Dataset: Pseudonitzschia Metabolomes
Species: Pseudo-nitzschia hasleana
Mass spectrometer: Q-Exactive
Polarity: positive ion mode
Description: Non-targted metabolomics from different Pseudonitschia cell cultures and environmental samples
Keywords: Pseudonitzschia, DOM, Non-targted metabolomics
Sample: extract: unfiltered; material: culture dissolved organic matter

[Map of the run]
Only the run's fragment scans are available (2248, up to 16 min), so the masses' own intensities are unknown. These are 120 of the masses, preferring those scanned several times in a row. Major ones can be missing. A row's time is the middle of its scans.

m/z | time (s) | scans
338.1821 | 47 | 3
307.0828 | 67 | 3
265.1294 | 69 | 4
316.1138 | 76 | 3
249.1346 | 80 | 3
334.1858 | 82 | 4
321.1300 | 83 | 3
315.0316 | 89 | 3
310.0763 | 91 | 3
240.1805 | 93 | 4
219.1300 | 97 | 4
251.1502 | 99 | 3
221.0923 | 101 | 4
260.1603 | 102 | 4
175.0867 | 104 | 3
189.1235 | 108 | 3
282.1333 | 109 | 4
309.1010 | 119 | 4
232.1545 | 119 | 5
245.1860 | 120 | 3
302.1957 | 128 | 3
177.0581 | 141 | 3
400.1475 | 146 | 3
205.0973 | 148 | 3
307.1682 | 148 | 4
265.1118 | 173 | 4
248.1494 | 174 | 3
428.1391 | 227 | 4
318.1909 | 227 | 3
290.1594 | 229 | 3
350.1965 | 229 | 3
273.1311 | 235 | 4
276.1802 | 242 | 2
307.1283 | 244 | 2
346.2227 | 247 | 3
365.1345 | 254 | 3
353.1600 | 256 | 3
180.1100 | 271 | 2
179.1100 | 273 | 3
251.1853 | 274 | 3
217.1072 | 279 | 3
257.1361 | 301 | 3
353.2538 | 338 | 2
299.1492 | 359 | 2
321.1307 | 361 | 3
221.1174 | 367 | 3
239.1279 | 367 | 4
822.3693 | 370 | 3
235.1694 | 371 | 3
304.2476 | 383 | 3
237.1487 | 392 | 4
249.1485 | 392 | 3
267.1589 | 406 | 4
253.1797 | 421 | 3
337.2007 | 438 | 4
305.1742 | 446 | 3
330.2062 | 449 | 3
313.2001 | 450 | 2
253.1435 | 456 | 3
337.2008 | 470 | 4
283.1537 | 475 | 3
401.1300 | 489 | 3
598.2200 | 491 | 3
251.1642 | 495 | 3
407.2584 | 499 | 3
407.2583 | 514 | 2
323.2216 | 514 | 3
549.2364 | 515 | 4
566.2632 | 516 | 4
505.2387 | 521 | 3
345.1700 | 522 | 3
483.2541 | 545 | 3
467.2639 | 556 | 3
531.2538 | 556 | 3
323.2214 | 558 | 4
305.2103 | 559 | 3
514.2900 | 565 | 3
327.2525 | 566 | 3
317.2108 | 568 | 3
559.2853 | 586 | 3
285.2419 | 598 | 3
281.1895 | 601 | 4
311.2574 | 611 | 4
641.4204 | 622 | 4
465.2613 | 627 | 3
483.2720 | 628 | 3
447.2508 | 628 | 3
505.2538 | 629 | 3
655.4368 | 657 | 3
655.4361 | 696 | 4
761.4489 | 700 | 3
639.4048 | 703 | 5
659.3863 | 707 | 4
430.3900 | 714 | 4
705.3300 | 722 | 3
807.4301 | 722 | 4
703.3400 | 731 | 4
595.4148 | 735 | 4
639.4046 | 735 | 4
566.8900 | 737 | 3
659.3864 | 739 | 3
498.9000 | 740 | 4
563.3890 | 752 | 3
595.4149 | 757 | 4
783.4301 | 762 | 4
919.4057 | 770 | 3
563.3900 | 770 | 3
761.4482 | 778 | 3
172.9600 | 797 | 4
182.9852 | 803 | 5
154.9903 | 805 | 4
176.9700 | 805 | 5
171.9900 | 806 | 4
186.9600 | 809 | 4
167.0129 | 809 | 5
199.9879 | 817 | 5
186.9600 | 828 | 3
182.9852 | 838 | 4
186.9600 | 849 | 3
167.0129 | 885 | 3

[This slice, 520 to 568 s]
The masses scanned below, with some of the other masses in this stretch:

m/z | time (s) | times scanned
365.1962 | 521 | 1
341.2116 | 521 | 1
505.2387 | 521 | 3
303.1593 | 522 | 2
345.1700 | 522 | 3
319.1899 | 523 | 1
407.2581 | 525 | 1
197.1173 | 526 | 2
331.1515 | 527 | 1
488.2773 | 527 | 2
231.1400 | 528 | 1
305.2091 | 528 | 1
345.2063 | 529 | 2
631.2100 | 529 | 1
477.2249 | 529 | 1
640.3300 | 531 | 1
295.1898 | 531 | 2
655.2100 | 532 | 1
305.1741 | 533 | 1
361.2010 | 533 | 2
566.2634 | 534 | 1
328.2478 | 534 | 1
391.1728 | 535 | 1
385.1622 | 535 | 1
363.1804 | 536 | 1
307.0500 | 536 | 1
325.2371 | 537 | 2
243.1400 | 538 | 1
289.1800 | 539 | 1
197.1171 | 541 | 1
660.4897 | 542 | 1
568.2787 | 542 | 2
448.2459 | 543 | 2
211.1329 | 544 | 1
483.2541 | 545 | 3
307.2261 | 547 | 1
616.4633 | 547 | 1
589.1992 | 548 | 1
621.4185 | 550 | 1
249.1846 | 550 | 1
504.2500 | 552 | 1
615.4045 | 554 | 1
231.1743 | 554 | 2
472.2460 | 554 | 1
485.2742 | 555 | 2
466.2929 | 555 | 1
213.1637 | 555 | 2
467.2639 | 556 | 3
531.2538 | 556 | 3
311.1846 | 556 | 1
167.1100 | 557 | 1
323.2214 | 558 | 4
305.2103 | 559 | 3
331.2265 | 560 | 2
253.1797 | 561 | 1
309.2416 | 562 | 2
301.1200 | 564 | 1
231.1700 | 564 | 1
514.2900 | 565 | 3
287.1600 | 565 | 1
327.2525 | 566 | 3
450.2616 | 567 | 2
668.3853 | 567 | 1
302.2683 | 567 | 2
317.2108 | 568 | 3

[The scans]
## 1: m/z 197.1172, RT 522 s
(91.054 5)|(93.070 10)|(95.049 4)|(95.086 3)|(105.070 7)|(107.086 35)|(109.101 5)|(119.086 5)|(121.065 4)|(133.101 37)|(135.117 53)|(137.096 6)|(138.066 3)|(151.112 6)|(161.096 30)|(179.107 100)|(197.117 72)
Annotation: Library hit: Loliolide; C11H16O3; [M+H]+; CC1(C)CC(O)CC2(C)OC(=O)C=C12. (Organoheterocyclic compounds / Benzofurans).
Peaks: 91.054 C7H7+ (C4H10O3 lost); 93.070 C7H9+ (C4H8O3 lost); 95.049 C6H7O+ (C5H10O2 lost); 95.086 C7H11+ (C4H6O3 lost); 105.070 C8H9+ (C3H8O3 lost); 107.086 C8H11+ (C3H6O3 lost); 109.101 C8H13+ (C3H4O3 lost); 119.086 C9H11+ (C2H6O3 lost); 121.065 C8H9O+ (C3H8O2 lost); 133.101 C10H13+ (CH2O2 + H2O lost); 135.117 C10H15+ (CH2O3 lost); 137.096 C9H13O+ (C2H4O2 lost); 151.112 C10H15O+ (CH2O2 lost); 161.096 C11H13O+ (2 H2O lost); 179.107 C11H15O2+ (H2O lost); 197.117 precursor

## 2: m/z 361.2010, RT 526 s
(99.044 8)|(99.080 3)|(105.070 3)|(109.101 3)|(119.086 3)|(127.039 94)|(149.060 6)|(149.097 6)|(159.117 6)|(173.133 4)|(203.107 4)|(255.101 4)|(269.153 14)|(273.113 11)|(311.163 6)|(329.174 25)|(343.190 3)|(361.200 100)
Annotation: Ion formula C21H29O5+; adduct and structure open. Estimated probability 1.00.
Peaks: 99.044 C5H7O2+; 127.039 C6H7O3+; 149.060 C9H9O2+; 149.097 C10H13O+; 159.117 C12H15+; 203.107 C13H15O2+ (C8H14O3 lost); 269.153 C18H21O2+ (C3H8O3 lost); 273.113 C16H17O4+ (C5H12O lost); 329.174 C20H25O4+ (CH4O lost); 361.200 precursor

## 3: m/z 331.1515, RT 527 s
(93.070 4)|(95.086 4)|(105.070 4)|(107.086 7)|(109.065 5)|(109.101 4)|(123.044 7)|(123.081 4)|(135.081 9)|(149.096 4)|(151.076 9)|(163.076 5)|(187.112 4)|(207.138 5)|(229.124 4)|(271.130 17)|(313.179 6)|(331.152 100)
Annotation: Ion C17H24NaO5+, likely [M+Na]+ of C17H24O5; structure open. Estimated probability 0.96.
Peaks: 93.070 C7H9+; 95.086 C7H11+; 105.070 C8H9+; 107.086 C8H11+; 109.065 C7H9O+; 109.101 C8H13+; 123.044 C7H7O2+; 123.081 C8H11O+; 135.081 C9H11O+ (C8H13NaO4 lost); 149.096 C10H13O+ (C7H11NaO4 lost); 151.076 C9H11O2+ (C8H13NaO3 lost); 163.076 C10H11O2+ (C7H13NaO3 lost); 187.112 C13H15O+ (C4H9NaO4 lost); 207.138 C13H19O2+ (C4H5NaO3 lost); 271.130 C15H20NaO3+ (C2H4O2 lost); 331.152 precursor

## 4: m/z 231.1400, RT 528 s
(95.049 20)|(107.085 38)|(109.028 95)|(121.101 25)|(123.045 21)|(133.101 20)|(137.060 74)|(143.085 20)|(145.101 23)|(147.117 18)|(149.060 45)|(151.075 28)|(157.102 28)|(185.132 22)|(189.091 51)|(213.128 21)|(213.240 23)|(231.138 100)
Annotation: Low-mass fragments fit 157.102 C12H13+, 145.101 C11H13+, 137.060 C8H9O2+, 123.045 C7H7O2+, 121.101 C9H13+, 109.028 C6H5O2+, 95.049 C6H7O+. Formula: undetermined. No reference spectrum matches.

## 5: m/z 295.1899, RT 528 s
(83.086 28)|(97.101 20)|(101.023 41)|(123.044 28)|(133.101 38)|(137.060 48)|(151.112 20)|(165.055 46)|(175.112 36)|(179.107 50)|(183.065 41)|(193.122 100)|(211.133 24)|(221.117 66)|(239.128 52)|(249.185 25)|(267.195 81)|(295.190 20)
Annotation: Ion formula C17H27O4+; adduct and structure open. Estimated probability 0.99.
Peaks: 83.086 C6H11+; 97.101 C7H13+ (C10H14O4 lost); 101.023 C4H5O3+ (C13H22O lost); 123.044 C7H7O2+ (C10H20O2 lost); 133.101 C10H13+ (C7H14O4 lost); 137.060 C8H9O2+ (C9H18O2 lost); 151.112 C10H15O+ (C7H12O3 lost); 165.055 C9H9O3+ (C8H18O lost); 175.112 C12H15O+ (C5H12O3 lost); 179.107 C11H15O2+ (C6H12O2 lost); 183.065 C9H11O4+ (C8H16 lost); 193.122 C12H17O2+ (C5H10O2 lost); 211.133 C12H19O3+ (C5H8O lost); 221.117 C13H17O3+ (C4H10O lost); 239.128 C13H19O4+ (C4H8 lost); 249.185 C16H25O2+ (CH2O2 lost); 267.195 C16H27O3+ (CO lost); 295.190 precursor

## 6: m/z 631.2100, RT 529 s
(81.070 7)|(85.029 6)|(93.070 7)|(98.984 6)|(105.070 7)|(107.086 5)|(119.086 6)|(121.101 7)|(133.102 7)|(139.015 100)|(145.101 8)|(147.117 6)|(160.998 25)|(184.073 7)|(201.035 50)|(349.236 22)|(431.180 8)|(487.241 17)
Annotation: Low-mass fragments fit 147.117 C11H15+, 145.101 C11H13+, 133.102 C10H13+, 121.101 C9H13+, 119.086 C9H11+, 107.086 C8H11+, 105.070 C8H9+, 93.070 C7H9+, 85.029 C4H5O2+, 81.070 C6H9+. Formula: undetermined. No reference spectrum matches.

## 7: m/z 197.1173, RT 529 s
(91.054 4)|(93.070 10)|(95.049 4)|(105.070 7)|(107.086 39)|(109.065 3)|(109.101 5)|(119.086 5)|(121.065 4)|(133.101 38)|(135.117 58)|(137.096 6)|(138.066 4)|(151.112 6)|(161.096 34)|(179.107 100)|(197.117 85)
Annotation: [M+H]+, C11H16O3, CC1(C)CC(O)CC2(C)OC(=O)C=C12, Loliolide [level 2]. (Organoheterocyclic compounds / Benzofurans).
Peaks: 91.054 C7H7+ (C4H10O3 lost); 93.070 C7H9+ (C4H8O3 lost); 95.049 C6H7O+ (C5H10O2 lost); 105.070 C8H9+ (C3H8O3 lost); 107.086 C8H11+ (C3H6O3 lost); 109.065 C7H9O+ (C4H8O2 lost); 109.101 C8H13+ (C3H4O3 lost); 119.086 C9H11+ (C2H6O3 lost); 121.065 C8H9O+ (C3H8O2 lost); 133.101 C10H13+ (CH2O2 + H2O lost); 135.117 C10H15+ (CH2O3 lost); 137.096 C9H13O+ (C2H4O2 lost); 151.112 C10H15O+ (CH2O2 lost); 161.096 C11H13O+ (2 H2O lost); 179.107 C11H15O2+ (H2O lost); 197.117 precursor

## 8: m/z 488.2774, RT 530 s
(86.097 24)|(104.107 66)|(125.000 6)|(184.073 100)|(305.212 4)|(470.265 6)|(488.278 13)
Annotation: LPC 16:4, C24H42NO7P, [M+H]+; lysophosphatidylcholine by its class-specific fragments.
Peaks: 86.097 C5H12N+; 104.107 C5H14NO+; 125.000 C2H6O4P+; 184.073 C5H15NO4P+; 488.278 precursor

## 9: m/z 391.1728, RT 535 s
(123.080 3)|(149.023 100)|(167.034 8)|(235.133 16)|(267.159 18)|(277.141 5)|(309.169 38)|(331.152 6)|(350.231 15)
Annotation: Candidate ion formulas, none certain: C19H28NaO7+ 0.22. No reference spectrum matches.

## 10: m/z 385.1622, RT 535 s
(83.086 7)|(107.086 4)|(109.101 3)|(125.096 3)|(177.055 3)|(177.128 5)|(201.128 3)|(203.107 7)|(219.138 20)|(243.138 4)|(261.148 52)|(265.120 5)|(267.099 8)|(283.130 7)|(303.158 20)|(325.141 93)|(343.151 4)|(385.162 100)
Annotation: Ion C20H26NaO6+, likely [M+Na]+ of C20H26O6; structure open. Estimated probability 0.94.
Peaks: 83.086 C6H11+; 107.086 C8H11+; 177.128 C12H17O+; 203.107 C13H15O2+ (C7H11NaO4 lost); 219.138 C14H19O2+ (C6H7NaO4 lost); 243.138 C16H19O2+ (C4H7NaO4 lost); 261.148 C16H21O3+ (C4H5NaO3 lost); 265.120 C16H18NaO2+ (C4H8O4 lost); 267.099 C15H16NaO3+ (C5H10O3 lost); 283.130 C16H20NaO3+ (C4H6O3 lost); 303.158 C18H23O4+ (C2H3NaO2 lost); 325.141 C18H22NaO4+ (C2H4O2 lost); 343.151 C18H24NaO5+ (C2H2O lost); 385.162 precursor

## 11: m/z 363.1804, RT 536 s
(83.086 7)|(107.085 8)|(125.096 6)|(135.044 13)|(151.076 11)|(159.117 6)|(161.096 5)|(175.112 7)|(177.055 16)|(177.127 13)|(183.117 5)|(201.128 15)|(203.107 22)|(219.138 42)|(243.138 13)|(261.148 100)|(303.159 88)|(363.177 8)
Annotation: Elutes with scan 10, and together they fit one molecule, C20H26O6, as [M+Na]+ there and [M+H]+ here. So this ion is probably C20H27O6+.
Peaks: 83.086 C6H11+; 107.085 C8H11+; 125.096 C8H13O+; 135.044 C8H7O2+; 151.076 C9H11O2+; 159.117 C12H15+; 161.096 C11H13O+; 175.112 C12H15O+ (C8H12O5 lost); 177.055 C10H9O3+ (C10H18O3 lost); 177.127 C12H17O+ (C8H10O5 lost); 183.117 C14H15+ (C6H12O6 lost); 201.128 C14H17O+ (C6H10O5 lost); 203.107 C13H15O2+ (C7H12O4 lost); 219.138 C14H19O2+ (C6H8O4 lost); 243.138 C16H19O2+ (C4H8O4 lost); 261.148 C16H21O3+ (C4H6O3 lost); 303.159 C18H23O4+ (C2H4O2 lost); 363.177 precursor

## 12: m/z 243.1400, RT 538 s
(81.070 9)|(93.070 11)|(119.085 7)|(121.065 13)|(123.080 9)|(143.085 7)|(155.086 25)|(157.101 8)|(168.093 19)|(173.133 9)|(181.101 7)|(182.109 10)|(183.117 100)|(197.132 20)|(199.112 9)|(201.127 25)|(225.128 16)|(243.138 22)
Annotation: Ion formula C16H19O2+; adduct and structure open. Estimated probability 0.92.
Peaks: 81.070 C6H9+ (C10H10O2 lost); 93.070 C7H9+ (C9H10O2 lost); 119.085 C9H11+ (C7H8O2 lost); 121.065 C8H9O+ (C8H10O lost); 123.080 C8H11O+ (C8H8O lost); 143.085 C11H11+ (C5H8O2 lost); 155.086 C12H11+ (C4H8O2 lost); 157.101 C12H13+ (C4H6O2 lost); 168.093 C13H12+•; 173.133 C13H17+ (C3H2O2 lost); 181.101 C14H13+ (C2H6O2 lost); 182.109 C14H14+•; 183.117 C14H15+ (C2H4O2 lost); 197.132 C15H17+ (CH2O2 lost); 199.112 C14H15O+ (C2H4O lost); 201.127 C14H17O+ (C2H2O lost); 225.128 C16H17O+ (H2O lost); 243.138 precursor

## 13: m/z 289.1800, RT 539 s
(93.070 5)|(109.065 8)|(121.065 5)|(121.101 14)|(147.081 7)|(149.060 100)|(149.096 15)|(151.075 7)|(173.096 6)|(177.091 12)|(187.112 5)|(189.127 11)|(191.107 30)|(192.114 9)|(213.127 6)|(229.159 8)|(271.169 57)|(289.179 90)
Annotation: Ion formula C18H25O3+; adduct and structure open. Estimated probability 1.00.
Peaks: 93.070 C7H9+ (C11H16O3 lost); 109.065 C7H9O+ (C11H16O2 lost); 121.065 C8H9O+ (C10H16O2 lost); 121.101 C9H13+ (C9H12O3 lost); 147.081 C10H11O+ (C8H14O2 lost); 149.060 C9H9O2+ (C9H16O lost); 149.096 C10H13O+ (C8H12O2 lost); 151.075 C9H11O2+ (C9H14O lost); 173.096 C12H13O+ (C6H12O2 lost); 177.091 C11H13O2+ (C7H12O lost); 187.112 C13H15O+ (C5H10O2 lost); 189.127 C13H17O+ (C5H8O2 lost); 191.107 C12H15O2+ (C6H10O lost); 213.127 C15H17O+ (C3H8O2 lost); 229.159 C16H21O+ (C2H4O2 lost); 271.169 C18H23O2+ (H2O lost); 289.179 precursor

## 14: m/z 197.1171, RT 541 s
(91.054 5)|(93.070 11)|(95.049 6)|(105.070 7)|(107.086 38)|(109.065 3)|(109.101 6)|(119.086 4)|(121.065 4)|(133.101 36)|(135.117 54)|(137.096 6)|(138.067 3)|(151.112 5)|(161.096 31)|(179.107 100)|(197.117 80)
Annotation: [M+H]+, C11H16O3, O1C(=O)C=C2C(C)(C)CC(O)CC12C, Loliolide [level 2]. (Organoheterocyclic compounds > Benzofurans).
Peaks: 91.054 C7H7+ (C4H10O3 lost); 93.070 C7H9+ (C4H8O3 lost); 95.049 C6H7O+ (C5H10O2 lost); 105.070 C8H9+ (C3H8O3 lost); 107.086 C8H11+ (C3H6O3 lost); 109.065 C7H9O+ (C4H8O2 lost); 109.101 C8H13+ (C3H4O3 lost); 119.086 C9H11+ (C2H6O3 lost); 121.065 C8H9O+ (C3H8O2 lost); 133.101 C10H13+ (CH2O2 + H2O lost); 135.117 C10H15+ (CH2O3 lost); 137.096 C9H13O+ (C2H4O2 lost); 151.112 C10H15O+ (CH2O2 lost); 161.096 C11H13O+ (2 H2O lost); 179.107 C11H15O2+ (H2O lost); 197.117 precursor

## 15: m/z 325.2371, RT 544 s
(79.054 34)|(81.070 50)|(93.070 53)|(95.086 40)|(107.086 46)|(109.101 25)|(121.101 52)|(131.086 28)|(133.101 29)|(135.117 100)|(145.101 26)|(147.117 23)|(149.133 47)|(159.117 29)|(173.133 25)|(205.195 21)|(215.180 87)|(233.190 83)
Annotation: Ion formula C19H33O4+; adduct and structure open. Estimated probability 1.00.
Peaks: 79.054 C6H7+; 81.070 C6H9+; 93.070 C7H9+; 95.086 C7H11+; 107.086 C8H11+; 109.101 C8H13+; 121.101 C9H13+; 131.086 C10H11+; 133.101 C10H13+ (C9H20O4 lost); 135.117 C10H15+ (C9H18O4 lost); 145.101 C11H13+; 147.117 C11H15+ (C8H18O4 lost); 149.133 C11H17+ (C8H16O4 lost); 159.117 C12H15+; 173.133 C13H17+; 205.195 C15H25+ (C4H8O4 lost); 215.180 C16H23+; 233.190 C16H25O+ (C3H8O3 lost)

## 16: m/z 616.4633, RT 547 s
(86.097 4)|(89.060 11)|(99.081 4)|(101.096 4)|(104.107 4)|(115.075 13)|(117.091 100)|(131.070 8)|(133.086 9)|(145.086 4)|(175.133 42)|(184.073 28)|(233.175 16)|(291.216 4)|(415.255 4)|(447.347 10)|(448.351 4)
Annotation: [M+NH4]+ of C30H62O11; probably PPG (10), CC(O)COC(C)COC(C)COC(C)COC(C)COC(C)COC(C)COC(C)COC(C)COC(C)CO or a near isomer. Estimated probability 0.87. Likely class: Organooxygen compounds.
Peaks: 89.060 C4H9O2+; 115.075 C6H11O2+; 117.091 C6H13O2+; 131.070 C6H11O3+; 133.086 C6H13O3+; 145.086 C7H13O3+; 175.133 C9H19O3+; 233.175 C12H25O4+; 415.255 C18H39O10+
Chance of each structure for C30H62O11 [M+NH4]+: PPG (10), CC(O)COC(C)COC(C)COC(C)COC(C)COC(C)COC(C)COC(C)COC(C)COC(C)CO: 46%; CC(O)COC(C)COC(C)COC(C)COC(C)COCC(C)OCC(C)OCC(C)OCC(C)OCC(C)O: 5%; something else: 49%

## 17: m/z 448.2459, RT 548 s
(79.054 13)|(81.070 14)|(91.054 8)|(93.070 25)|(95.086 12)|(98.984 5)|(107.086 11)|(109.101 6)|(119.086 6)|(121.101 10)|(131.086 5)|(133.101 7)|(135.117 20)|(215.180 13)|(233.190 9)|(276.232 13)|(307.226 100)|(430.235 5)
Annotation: Lipid: LPE 16:3 (C21H38NO7P, [M+H]+).
Peaks: 79.054 C6H7+; 81.070 C6H9+; 91.054 C7H7+; 93.070 C7H9+; 95.086 C7H11+; 98.984 H4O4P+; 107.086 C8H11+; 109.101 C8H13+; 119.086 C9H11+; 121.101 C9H13+; 131.086 C10H11+; 133.101 C10H13+; 135.117 C10H15+; 215.180 C16H23+; 233.190 C16H25O+; 276.232 C18H30NO+ (C3H9O6P lost); 307.226 C19H31O3+ (C2H8NO4P lost); 430.235 C21H37NO6P+ (H2O lost)

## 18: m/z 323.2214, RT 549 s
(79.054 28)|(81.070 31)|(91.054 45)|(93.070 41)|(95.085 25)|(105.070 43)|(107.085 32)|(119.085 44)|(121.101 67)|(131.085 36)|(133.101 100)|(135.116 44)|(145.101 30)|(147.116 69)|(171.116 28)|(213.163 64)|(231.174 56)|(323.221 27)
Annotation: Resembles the [M+H]+ spectrum of Dihydrotestosterone (CC12CCC3C(CCC4CC(=O)CCC43C)C1CCC2O, m/z 291.2319); the precursor differs by +O2. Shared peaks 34, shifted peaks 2. Formula C19H30O4, [M+H]+. Treat the relationship as a lead only.
Peaks: 79.054 C6H7+; 81.070 C6H9+; 91.054 C7H7+; 93.070 C7H9+; 95.085 C7H11+; 105.070 C8H9+; 107.085 C8H11+; 119.085 C9H11+; 121.101 C9H13+; 131.085 C10H11+ (C9H20O4 lost); 133.101 C10H13+ (C9H18O4 lost); 135.116 C10H15+ (C9H16O4 lost); 145.101 C11H13+ (C8H18O4 lost); 147.116 C11H15+ (C8H16O4 lost); 171.116 C13H15+; 213.163 C16H21+; 323.221 precursor

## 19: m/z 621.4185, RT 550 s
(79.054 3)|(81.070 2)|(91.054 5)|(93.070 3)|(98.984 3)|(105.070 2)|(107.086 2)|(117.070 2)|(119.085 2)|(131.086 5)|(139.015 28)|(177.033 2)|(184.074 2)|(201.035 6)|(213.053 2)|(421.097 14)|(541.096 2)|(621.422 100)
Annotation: Elutes with scan 16, and the two masses fit one molecule, C30H62O11, as [M+NH4]+ there and [M+Na]+ here. [M+Na]+ of C30H62O11; probably PPG (10), CC(O)COC(C)COC(C)COC(C)COC(C)COC(C)COC(C)COC(C)COC(C)COC(C)CO or a near isomer. Estimated probability 0.82. Likely class: Organooxygen compounds. Another ion of the same compound would help confirm this.
Peaks: 79.054 C6H7+; 81.070 C6H9+; 91.054 C7H7+; 93.070 C7H9+; 105.070 C8H9+; 107.086 C8H11+; 117.070 C9H9+; 119.085 C9H11+; 131.086 C10H11+; 621.422 precursor

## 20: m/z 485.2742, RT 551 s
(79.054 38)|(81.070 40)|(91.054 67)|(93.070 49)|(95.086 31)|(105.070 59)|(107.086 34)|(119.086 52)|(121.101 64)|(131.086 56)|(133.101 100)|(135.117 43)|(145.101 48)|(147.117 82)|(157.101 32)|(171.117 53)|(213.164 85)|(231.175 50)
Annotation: Ion formula C25H41O9+; adduct and structure open. Estimated probability 0.97.
Peaks: 79.054 C6H7+; 81.070 C6H9+; 91.054 C7H7+; 93.070 C7H9+; 95.086 C7H11+; 105.070 C8H9+; 107.086 C8H11+; 119.086 C9H11+; 121.101 C9H13+; 131.086 C10H11+; 133.101 C10H13+; 135.117 C10H15+; 145.101 C11H13+; 147.117 C11H15+; 157.101 C12H13+; 171.117 C13H15+; 213.164 C16H21+; 231.175 C16H23O+

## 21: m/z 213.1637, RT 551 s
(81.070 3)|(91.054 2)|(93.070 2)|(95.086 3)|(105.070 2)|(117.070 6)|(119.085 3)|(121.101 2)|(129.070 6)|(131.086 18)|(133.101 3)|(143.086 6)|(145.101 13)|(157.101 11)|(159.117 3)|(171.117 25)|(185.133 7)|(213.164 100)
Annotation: Ion formula C16H21+; adduct and structure open. Estimated probability 1.00.
Peaks: 81.070 C6H9+ (C10H12 lost); 91.054 C7H7+ (C9H14 lost); 93.070 C7H9+ (C9H12 lost); 95.086 C7H11+ (C9H10 lost); 105.070 C8H9+ (C8H12 lost); 117.070 C9H9+ (C7H12 lost); 119.085 C9H11+ (C7H10 lost); 121.101 C9H13+ (C7H8 lost); 129.070 C10H9+ (C6H12 lost); 131.086 C10H11+ (C6H10 lost); 133.101 C10H13+ (C6H8 lost); 143.086 C11H11+ (C5H10 lost); 145.101 C11H13+ (C5H8 lost); 157.101 C12H13+ (C4H8 lost); 159.117 C12H15+ (C4H6 lost); 171.117 C13H15+ (C3H6 lost); 185.133 C14H17+ (C2H4 lost); 213.164 precursor

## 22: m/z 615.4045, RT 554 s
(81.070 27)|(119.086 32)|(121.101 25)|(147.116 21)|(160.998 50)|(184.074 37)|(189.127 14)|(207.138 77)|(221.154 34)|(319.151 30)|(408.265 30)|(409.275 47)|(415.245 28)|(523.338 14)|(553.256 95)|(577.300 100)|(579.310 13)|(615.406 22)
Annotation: Low-mass fragments fit 121.101 C9H13+, 119.086 C9H11+, 81.070 C6H9+. Formula: undetermined. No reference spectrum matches.

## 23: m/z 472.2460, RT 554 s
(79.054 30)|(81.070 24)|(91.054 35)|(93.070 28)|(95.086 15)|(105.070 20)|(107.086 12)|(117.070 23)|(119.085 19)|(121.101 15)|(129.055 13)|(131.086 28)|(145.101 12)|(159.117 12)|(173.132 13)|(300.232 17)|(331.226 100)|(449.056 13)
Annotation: Level 3: LPE 18:5 | C23H38NO7P | [M+H]+.
Peaks: 79.054 C6H7+; 81.070 C6H9+; 91.054 C7H7+; 93.070 C7H9+; 95.086 C7H11+; 105.070 C8H9+; 107.086 C8H11+; 117.070 C9H9+; 119.085 C9H11+; 121.101 C9H13+; 129.055 C6H9O3+; 131.086 C10H11+; 145.101 C11H13+; 159.117 C12H15+; 173.132 C13H17+; 300.232 C20H30NO+ (C3H9O6P lost); 331.226 C21H31O3+ (C2H8NO4P lost)

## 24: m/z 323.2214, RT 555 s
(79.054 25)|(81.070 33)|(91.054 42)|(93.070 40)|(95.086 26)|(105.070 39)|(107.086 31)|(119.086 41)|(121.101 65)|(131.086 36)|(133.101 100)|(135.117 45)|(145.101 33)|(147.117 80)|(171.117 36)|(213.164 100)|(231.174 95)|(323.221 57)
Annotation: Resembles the [M+H]+ spectrum of Dihydrotestosterone (CC12CCC3C(CCC4CC(=O)CCC43C)C1CCC2O, m/z 291.2319); the precursor differs by +O2. (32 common, 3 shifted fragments) Formula C19H30O4, [M+H]+. Treat the relationship as a lead only.
Peaks: 79.054 C6H7+; 81.070 C6H9+; 91.054 C7H7+; 93.070 C7H9+; 95.086 C7H11+; 105.070 C8H9+; 107.086 C8H11+; 119.086 C9H11+; 121.101 C9H13+; 131.086 C10H11+ (C9H20O4 lost); 133.101 C10H13+ (C9H18O4 lost); 135.117 C10H15+ (C9H16O4 lost); 145.101 C11H13+ (C8H18O4 lost); 147.117 C11H15+ (C8H16O4 lost); 171.117 C13H15+; 213.164 C16H21+; 323.221 precursor

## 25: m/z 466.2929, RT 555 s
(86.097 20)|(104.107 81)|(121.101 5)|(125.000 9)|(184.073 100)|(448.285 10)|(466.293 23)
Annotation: lysophosphatidylcholine; LPC 14:1; C22H44NO7P; [M+H]+.
Peaks: 86.097 C5H12N+; 104.107 C5H14NO+; 121.101 C9H13+; 125.000 C2H6O4P+; 184.073 C5H15NO4P+; 466.293 precursor

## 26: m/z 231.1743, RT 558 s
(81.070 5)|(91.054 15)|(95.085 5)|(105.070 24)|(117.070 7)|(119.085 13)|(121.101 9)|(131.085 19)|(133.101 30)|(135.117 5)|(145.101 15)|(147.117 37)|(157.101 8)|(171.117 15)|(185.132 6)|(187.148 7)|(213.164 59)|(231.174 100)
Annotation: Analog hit: 5-hydroxyculmorin | CC1(C)C(O)CCC2(C)C3C(O)CC2(C)C(O)C31 | [M+H-2H2O]+ | delta +12.0000 | +C. 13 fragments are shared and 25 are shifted. That gives C16H23O+. The scaffold is a hypothesis.
Peaks: 81.070 C6H9+ (C10H14O lost); 91.054 C7H7+ (C9H16O lost); 95.085 C7H11+ (C9H12O lost); 105.070 C8H9+ (C8H14O lost); 117.070 C9H9+ (C7H14O lost); 119.085 C9H11+ (C7H12O lost); 121.101 C9H13+ (C7H10O lost); 131.085 C10H11+ (C6H12O lost); 133.101 C10H13+ (C6H10O lost); 135.117 C10H15+ (C6H8O lost); 145.101 C11H13+ (C5H10O lost); 147.117 C11H15+ (C5H8O lost); 157.101 C12H13+ (C4H10O lost); 171.117 C13H15+ (C3H8O lost); 185.132 C14H17+ (C2H6O lost); 187.148 C14H19+ (C2H4O lost); 213.164 C16H21+ (H2O lost); 231.174 precursor

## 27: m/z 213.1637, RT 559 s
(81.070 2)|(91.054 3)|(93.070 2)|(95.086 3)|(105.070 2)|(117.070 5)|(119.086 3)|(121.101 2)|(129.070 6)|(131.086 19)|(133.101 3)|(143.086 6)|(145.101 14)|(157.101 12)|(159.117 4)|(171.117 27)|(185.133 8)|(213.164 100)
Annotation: Ion formula C16H21+; adduct and structure open. Estimated probability 1.00.
Peaks: 81.070 C6H9+ (C10H12 lost); 91.054 C7H7+ (C9H14 lost); 93.070 C7H9+ (C9H12 lost); 95.086 C7H11+ (C9H10 lost); 105.070 C8H9+ (C8H12 lost); 117.070 C9H9+ (C7H12 lost); 119.086 C9H11+ (C7H10 lost); 121.101 C9H13+ (C7H8 lost); 129.070 C10H9+ (C6H12 lost); 131.086 C10H11+ (C6H10 lost); 133.101 C10H13+ (C6H8 lost); 143.086 C11H11+ (C5H10 lost); 145.101 C11H13+ (C5H8 lost); 157.101 C12H13+ (C4H8 lost); 159.117 C12H15+ (C4H6 lost); 171.117 C13H15+ (C3H6 lost); 185.133 C14H17+ (C2H4 lost); 213.164 precursor

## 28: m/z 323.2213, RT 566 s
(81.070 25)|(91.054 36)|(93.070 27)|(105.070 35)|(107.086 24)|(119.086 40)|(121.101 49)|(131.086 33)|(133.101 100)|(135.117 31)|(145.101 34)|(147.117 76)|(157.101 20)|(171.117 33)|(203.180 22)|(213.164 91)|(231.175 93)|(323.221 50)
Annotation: Ion formula C19H31O4+; adduct and structure open. Estimated probability 1.00.
Peaks: 81.070 C6H9+; 91.054 C7H7+; 93.070 C7H9+; 105.070 C8H9+; 107.086 C8H11+; 119.086 C9H11+; 121.101 C9H13+; 131.086 C10H11+ (C9H20O4 lost); 133.101 C10H13+ (C9H18O4 lost); 135.117 C10H15+ (C9H16O4 lost); 145.101 C11H13+ (C8H18O4 lost); 147.117 C11H15+ (C8H16O4 lost); 157.101 C12H13+; 171.117 C13H15+; 203.180 C15H23+ (C4H8O4 lost); 213.164 C16H21+; 231.175 C16H23O+ (C3H8O3 lost); 323.221 precursor

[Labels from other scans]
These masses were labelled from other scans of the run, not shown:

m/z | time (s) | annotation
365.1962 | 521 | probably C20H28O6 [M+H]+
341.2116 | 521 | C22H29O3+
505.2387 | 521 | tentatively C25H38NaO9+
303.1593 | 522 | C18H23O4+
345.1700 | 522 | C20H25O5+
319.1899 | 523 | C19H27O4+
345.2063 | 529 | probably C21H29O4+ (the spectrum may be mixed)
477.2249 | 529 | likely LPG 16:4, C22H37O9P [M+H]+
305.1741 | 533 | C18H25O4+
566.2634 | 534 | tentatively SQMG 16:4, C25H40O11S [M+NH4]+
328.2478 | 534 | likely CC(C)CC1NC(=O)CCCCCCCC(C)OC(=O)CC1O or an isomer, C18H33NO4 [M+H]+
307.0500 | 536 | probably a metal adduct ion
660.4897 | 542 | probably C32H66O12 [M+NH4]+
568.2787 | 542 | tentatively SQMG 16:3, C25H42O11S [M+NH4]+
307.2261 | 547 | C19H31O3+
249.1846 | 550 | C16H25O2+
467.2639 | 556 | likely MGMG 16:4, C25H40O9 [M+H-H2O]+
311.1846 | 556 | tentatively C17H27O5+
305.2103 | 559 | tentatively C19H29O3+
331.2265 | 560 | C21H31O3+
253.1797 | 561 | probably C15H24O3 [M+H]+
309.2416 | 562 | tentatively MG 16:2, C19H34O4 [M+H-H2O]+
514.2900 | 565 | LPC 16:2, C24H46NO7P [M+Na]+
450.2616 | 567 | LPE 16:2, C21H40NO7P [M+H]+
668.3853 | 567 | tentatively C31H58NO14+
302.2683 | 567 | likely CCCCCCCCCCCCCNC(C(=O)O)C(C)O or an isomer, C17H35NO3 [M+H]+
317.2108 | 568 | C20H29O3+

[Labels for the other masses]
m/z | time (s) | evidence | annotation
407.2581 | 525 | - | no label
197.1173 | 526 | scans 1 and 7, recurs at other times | putatively Loliolide, C11H16O3 [M+H]+ (perhaps background, or a peak's tail)
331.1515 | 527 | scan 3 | probably C17H24O5 [M+Na]+
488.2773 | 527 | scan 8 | LPC 16:4, C24H42NO7P [M+H]+
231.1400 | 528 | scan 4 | no label
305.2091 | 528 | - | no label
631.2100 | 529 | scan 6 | no label
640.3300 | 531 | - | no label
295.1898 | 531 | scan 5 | C17H27O4+
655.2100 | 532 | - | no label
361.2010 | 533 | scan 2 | C21H29O5+
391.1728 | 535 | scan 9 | no label
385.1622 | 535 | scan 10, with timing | probably [M+Na]+ of the molecule that gives 363.1804 (C20H26O6)
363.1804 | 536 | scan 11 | probably C20H26O6 [M+H]+
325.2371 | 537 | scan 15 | C19H33O4+
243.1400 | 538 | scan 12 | C16H19O2+
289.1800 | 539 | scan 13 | C18H25O3+
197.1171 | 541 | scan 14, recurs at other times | putatively Loliolide, C11H16O3 [M+H]+ (perhaps background, or a peak's tail)
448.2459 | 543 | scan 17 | LPE 16:3, C21H38NO7P [M+H]+
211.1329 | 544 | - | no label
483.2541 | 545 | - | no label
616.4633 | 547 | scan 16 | likely PPG (10) or an isomer, C30H62O11 [M+NH4]+, usually a lab contaminant
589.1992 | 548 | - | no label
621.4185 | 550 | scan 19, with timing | probably [M+Na]+ of the molecule that gives 616.4633 (likely PPG (10) or an isomer), usually a lab contaminant
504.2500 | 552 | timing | probably [M+K]+ of the molecule that gives 466.2929 (LPC 14:1)
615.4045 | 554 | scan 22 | no label
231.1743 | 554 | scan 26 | C16H23O+
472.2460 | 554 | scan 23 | LPE 18:5, C23H38NO7P [M+H]+
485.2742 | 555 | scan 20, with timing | probably [M+H]+ of the molecule that gives 467.2639 (likely MGMG 16:4)
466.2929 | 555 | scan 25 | LPC 14:1, C22H44NO7P [M+H]+
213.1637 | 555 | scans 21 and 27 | C16H21+
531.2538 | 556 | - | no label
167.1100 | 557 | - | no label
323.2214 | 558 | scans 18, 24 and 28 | probably C19H30O4 [M+H]+
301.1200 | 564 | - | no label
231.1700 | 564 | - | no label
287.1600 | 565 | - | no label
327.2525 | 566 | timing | probably [M+H]+ of the molecule that gives 309.2416 (tentatively MG 16:2)

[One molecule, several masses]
- At 536 s, 2 masses probably come from one molecule, C20H26O6: 363.1804 [M+H]+ and 385.1622 [M+Na]+.
- At 547 s, 2 masses probably come from one molecule, likely PPG (10) or an isomer (C30H62O11), usually a lab contaminant: 616.4633 [M+NH4]+ and 621.4185 [M+Na]+.
- At 555 s, 2 masses probably come from one molecule, LPC 14:1 (C22H44NO7P): 466.2929 [M+H]+ and 504.2500 [M+K]+.
- At 556 s, 2 masses probably come from one molecule, likely MGMG 16:4 (C25H40O9): 467.2639 [M+H-H2O]+ and 485.2742 [M+H]+.
- At 562 s, 2 masses probably come from one molecule, tentatively MG 16:2 (C19H34O4): 309.2416 [M+H-H2O]+ and 327.2525 [M+H]+.